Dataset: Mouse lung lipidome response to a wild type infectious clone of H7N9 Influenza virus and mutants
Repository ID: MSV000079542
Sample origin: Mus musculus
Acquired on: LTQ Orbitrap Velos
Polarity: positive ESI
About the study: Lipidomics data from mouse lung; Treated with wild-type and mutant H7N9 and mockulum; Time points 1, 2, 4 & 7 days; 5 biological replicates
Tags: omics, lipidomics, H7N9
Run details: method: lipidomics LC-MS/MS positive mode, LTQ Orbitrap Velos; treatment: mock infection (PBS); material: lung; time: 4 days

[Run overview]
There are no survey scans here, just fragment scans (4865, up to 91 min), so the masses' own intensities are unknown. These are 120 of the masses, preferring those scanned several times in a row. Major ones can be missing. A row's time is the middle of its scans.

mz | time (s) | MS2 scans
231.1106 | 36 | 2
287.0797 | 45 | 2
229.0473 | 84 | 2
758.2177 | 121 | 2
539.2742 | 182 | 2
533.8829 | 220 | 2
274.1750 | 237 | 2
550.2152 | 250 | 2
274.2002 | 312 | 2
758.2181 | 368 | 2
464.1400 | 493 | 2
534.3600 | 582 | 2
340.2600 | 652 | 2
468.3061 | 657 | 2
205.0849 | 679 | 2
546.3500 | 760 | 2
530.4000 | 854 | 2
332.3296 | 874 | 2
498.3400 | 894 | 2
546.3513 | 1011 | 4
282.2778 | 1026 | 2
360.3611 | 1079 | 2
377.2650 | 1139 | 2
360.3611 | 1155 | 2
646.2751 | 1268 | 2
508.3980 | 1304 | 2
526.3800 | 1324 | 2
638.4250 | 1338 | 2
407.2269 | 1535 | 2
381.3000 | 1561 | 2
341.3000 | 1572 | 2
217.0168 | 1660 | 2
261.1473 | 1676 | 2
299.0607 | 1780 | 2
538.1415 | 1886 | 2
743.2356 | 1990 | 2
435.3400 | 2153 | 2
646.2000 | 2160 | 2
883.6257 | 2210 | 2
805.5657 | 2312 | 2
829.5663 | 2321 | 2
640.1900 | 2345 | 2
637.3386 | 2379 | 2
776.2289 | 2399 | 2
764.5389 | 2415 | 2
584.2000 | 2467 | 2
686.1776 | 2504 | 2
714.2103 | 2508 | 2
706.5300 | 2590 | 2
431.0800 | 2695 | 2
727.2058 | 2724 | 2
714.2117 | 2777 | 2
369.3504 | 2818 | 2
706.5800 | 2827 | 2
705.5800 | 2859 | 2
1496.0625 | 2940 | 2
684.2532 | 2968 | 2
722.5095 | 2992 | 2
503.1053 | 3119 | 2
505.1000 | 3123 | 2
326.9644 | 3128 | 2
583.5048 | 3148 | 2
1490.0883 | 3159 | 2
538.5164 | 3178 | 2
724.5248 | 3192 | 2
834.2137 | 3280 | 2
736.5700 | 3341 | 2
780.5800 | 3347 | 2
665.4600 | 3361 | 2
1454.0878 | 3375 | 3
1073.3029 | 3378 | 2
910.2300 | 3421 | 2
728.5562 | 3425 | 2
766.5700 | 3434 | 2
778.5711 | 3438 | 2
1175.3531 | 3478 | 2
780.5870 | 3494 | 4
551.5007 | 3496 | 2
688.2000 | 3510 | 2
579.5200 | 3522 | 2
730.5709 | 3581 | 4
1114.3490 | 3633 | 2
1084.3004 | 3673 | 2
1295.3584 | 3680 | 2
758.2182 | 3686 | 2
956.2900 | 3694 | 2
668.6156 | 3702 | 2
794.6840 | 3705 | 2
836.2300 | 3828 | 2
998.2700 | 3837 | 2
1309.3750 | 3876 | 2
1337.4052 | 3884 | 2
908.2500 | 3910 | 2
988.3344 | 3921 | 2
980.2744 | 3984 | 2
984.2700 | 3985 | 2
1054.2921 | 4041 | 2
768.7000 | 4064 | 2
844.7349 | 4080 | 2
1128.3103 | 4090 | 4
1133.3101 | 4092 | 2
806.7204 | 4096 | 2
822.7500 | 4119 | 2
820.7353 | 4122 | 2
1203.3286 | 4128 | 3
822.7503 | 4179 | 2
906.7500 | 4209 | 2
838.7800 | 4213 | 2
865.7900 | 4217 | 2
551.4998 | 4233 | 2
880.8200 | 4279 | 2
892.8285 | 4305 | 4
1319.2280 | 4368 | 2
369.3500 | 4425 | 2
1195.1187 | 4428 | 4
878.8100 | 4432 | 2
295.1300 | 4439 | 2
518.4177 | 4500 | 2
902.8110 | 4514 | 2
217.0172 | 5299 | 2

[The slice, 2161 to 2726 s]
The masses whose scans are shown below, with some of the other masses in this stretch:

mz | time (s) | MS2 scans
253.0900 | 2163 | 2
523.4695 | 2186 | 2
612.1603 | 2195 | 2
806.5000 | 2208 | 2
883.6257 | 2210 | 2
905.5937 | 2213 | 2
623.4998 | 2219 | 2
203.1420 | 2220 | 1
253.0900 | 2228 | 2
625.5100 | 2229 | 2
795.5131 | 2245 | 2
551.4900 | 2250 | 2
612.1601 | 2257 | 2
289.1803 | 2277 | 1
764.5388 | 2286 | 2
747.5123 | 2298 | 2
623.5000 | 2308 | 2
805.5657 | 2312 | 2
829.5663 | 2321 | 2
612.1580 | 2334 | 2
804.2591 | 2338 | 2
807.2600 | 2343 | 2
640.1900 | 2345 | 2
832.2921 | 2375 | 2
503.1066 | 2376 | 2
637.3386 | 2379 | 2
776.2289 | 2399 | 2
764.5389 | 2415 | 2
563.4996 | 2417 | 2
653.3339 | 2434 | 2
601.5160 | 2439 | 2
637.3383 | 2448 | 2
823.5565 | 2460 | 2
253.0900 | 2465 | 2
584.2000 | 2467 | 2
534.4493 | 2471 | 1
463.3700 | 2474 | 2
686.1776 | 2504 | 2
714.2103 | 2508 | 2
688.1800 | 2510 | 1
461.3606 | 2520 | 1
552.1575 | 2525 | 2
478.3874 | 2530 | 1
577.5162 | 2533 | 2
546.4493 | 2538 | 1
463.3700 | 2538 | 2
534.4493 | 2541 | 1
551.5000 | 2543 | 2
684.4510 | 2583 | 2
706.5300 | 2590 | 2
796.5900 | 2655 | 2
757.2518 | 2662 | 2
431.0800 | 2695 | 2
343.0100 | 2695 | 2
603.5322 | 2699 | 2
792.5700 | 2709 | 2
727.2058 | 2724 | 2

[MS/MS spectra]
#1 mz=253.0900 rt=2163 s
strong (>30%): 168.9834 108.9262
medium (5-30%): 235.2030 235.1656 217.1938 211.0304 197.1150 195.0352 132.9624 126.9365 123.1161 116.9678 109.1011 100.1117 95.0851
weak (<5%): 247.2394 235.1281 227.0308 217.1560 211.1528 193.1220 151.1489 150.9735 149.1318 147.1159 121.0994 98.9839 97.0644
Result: By mass alone: 123.1161 C9H15+, 109.1011 C8H13+, 95.0851 C7H11+.

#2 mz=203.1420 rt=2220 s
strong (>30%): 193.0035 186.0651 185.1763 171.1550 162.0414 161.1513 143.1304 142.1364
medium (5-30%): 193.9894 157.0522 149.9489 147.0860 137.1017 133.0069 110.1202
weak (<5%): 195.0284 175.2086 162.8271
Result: The ion is C14H19O+. A better scan would help confirm this. Some main peaks are unassigned, so the spectrum may be mixed.

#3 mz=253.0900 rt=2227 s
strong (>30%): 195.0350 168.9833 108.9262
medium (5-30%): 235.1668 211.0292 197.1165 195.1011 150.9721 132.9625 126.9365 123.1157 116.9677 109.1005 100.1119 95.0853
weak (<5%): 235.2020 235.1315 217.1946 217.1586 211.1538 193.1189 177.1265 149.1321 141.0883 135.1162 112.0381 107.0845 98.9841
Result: By mass alone: 109.1005 C8H13+, 95.0853 C7H11+.

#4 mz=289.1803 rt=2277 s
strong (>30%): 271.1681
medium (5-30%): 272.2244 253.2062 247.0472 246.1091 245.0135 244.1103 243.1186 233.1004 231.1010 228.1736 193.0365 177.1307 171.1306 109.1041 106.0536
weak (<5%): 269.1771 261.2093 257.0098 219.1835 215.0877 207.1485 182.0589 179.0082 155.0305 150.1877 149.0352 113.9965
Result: Not annotated.

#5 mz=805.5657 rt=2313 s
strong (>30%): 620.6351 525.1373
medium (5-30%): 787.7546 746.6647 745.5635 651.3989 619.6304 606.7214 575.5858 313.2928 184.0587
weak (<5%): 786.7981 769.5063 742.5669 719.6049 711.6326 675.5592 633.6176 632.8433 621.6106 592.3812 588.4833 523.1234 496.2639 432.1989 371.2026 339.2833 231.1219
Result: Ion formula probably C42H82N2O10P+.

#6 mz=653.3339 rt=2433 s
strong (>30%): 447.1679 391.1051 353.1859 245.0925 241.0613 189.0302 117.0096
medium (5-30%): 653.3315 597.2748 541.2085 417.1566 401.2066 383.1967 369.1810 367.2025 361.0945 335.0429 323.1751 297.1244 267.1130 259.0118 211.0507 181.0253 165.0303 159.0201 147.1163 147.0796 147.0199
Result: Ion formula probably C34H55O8P2+.
Assigned peaks:
- 147.0199: C5H8O3P+
- 147.0796: C10H11O+
- 147.1163: C11H15+
- 159.0201: C6H8O3P+
- 165.0303: C5H10O4P+
- 181.0253: C5H10O5P+
- 189.0302: C7H10O4P+
- 211.0507: C10H12O3P+
- 241.0613: C11H14O4P+
- 245.0925: C11H18O4P+
- 259.0118: C6H13O7P2+
- 267.1130: C14H20O3P+
- 297.1244: C15H22O4P+
- 323.1751: C18H28O3P+
- 335.0429: C12H17O7P2+
- 353.1859: C19H30O4P+
- 361.0945: C15H23O6P2+
- 367.2025: C20H32O4P+
- 369.1810: C19H30O5P+
- 383.1967: C20H32O5P+
- 391.1051: C16H25O7P2+
- 417.1566: C19H31O6P2+
- 447.1679: C20H33O7P2+
- 541.2085: C26H39O8P2+
- 597.2748: C30H47O8P2+ (loss of C4H8)
- 653.3315: C34H55O8P2+ precursor

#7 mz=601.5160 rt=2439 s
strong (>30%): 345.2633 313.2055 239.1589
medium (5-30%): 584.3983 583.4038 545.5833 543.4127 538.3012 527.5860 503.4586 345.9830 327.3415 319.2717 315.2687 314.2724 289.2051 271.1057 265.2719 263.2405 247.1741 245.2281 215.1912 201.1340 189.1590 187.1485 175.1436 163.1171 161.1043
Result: Ion formula probably C39H69O4+. Some main peaks are unassigned, so the spectrum may be mixed.

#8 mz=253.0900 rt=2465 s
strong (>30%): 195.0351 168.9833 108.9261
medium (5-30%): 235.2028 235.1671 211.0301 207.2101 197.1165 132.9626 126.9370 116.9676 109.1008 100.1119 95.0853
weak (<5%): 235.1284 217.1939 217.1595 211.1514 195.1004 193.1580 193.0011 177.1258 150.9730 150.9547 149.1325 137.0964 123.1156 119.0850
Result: By mass alone: 109.1008 C8H13+, 95.0853 C7H11+.

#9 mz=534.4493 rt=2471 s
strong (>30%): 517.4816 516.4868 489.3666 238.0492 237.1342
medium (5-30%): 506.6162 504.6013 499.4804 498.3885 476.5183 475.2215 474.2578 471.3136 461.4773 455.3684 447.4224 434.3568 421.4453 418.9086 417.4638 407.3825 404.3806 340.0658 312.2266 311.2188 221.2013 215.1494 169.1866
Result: Ion formula probably C33H60NO4+. Some main peaks are unassigned, so the spectrum may be mixed.

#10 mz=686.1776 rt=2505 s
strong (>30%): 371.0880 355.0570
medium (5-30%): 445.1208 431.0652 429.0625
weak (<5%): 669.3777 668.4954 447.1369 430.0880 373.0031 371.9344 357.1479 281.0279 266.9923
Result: Likely siloxane background ion. A better scan would help confirm this.

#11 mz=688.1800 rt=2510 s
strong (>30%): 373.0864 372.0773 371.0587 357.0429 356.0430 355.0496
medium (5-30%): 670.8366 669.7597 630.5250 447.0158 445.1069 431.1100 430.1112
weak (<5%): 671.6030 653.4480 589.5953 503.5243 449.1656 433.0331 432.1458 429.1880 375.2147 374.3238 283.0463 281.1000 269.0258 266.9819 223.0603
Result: Likely siloxane background ion. A better scan would help confirm this.

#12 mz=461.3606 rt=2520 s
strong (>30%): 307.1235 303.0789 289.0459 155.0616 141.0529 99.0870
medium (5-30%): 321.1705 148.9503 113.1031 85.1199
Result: Ion formula probably C29H49O4+. This ion alone may not settle the call. Some main peaks are unassigned, so the spectrum may be mixed.

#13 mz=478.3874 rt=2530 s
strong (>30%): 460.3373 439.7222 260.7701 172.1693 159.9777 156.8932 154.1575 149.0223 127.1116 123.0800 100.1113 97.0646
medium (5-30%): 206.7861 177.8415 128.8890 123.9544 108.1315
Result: Ion formula probably C29H52NO4+.

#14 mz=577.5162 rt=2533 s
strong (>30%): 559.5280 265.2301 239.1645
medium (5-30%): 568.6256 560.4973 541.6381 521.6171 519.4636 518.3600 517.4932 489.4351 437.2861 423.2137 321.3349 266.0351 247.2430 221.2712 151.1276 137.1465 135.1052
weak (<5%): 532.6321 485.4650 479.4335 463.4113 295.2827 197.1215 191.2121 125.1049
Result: The ion is C37H69O4+. A better scan would help confirm this.

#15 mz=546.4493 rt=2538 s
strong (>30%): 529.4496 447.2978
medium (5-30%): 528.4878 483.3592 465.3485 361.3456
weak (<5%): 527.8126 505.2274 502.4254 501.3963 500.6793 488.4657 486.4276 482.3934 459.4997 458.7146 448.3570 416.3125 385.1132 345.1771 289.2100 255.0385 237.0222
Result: Ion formula probably C34H60NO4+. Some main peaks are unassigned, so the spectrum may be mixed.

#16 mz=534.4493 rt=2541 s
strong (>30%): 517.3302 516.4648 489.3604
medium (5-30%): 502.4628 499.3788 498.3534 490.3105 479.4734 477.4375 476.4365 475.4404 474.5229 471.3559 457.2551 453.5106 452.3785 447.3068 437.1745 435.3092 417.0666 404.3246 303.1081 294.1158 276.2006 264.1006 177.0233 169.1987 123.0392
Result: Ion formula probably C33H60NO4+. A better scan would help confirm this. Some main peaks are unassigned, so the spectrum may be mixed.

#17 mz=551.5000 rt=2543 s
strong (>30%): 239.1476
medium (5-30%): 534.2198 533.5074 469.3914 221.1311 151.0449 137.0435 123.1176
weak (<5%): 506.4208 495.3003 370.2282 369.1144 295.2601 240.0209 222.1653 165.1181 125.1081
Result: The ion is C35H67O4+. A better scan would help confirm this.

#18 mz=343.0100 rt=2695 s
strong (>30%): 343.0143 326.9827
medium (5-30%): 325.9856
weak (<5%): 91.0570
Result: Likely inorganic or metal-containing ion. A better scan would help confirm this.

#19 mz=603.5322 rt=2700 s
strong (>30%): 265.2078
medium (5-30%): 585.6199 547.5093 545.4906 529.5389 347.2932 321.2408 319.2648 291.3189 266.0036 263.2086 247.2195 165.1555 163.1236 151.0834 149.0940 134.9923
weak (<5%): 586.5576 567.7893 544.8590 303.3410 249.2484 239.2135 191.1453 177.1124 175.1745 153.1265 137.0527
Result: Ion formula probably C39H71O4+.

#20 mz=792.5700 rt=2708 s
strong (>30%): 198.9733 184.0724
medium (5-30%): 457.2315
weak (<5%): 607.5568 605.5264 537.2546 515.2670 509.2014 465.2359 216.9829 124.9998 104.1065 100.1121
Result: C42H83NO10P+; most likely C42H82NO10P as [M+H]+. No structure assigned. Class: Glycerophospholipids.
Assigned peaks:
- 104.1065: C5H14NO+
- 184.0724: C5H15NO4P+

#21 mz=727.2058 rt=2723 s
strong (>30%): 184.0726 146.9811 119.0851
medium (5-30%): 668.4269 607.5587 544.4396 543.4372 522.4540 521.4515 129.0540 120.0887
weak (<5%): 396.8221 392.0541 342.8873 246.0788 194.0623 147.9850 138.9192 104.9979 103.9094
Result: By mass alone: 129.0540 C6H9O3+, 119.0851 C9H11+.

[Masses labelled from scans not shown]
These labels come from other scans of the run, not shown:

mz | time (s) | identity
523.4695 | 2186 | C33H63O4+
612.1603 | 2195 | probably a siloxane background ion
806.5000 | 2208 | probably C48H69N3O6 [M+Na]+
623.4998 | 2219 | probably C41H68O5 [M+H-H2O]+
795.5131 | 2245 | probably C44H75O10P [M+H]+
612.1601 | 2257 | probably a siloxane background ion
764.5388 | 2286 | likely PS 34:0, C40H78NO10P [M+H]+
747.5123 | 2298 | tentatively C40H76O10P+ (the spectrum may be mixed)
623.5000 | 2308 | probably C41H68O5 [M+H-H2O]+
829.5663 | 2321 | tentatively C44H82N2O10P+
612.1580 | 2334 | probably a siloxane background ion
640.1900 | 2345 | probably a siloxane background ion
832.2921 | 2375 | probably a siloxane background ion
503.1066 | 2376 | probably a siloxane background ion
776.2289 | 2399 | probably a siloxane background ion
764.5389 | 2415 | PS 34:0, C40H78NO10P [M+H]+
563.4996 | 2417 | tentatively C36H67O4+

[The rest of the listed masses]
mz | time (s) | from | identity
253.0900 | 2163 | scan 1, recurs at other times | unassigned (perhaps background, or a peak's tail)
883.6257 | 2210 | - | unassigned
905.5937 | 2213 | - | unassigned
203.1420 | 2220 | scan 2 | probably C14H19O+ (the spectrum may be mixed)
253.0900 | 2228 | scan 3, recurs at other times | unassigned (perhaps background, or a peak's tail)
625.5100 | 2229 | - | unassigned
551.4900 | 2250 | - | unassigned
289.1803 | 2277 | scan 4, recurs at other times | unassigned (perhaps background, or a peak's tail)
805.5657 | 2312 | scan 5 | tentatively C42H82N2O10P+
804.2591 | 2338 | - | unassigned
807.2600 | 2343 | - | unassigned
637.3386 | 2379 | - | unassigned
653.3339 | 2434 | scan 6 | tentatively C34H55O8P2+
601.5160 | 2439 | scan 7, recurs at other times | tentatively C39H69O4+ (the spectrum may be mixed) (perhaps background, or a peak's tail)
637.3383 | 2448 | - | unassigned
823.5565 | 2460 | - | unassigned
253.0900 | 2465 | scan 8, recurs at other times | unassigned (perhaps background, or a peak's tail)
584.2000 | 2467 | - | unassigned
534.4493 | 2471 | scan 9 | tentatively C33H60NO4+ (the spectrum may be mixed)
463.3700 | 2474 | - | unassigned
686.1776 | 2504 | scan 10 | probably a siloxane background ion
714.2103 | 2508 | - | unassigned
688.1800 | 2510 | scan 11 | probably a siloxane background ion
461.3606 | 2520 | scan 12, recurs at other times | tentatively C29H49O4+ (the spectrum may be mixed) (perhaps background, or a peak's tail)
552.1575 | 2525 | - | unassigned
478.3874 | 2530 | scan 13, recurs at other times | tentatively C29H52NO4+ (perhaps background, or a peak's tail)
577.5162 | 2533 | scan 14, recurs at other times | probably C37H69O4+ (perhaps background, or a peak's tail)
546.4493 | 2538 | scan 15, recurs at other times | tentatively C34H60NO4+ (the spectrum may be mixed) (perhaps background, or a peak's tail)
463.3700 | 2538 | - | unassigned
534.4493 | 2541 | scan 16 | tentatively C33H60NO4+ (the spectrum may be mixed)
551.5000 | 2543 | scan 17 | probably C35H67O4+
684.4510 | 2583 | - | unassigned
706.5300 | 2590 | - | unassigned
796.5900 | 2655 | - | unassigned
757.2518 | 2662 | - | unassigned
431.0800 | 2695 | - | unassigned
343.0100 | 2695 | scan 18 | probably an inorganic or metal-containing ion
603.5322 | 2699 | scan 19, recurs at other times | tentatively C39H71O4+ (perhaps background, or a peak's tail)
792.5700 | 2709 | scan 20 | probably C42H82NO10P [M+H]+
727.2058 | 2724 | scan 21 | unassigned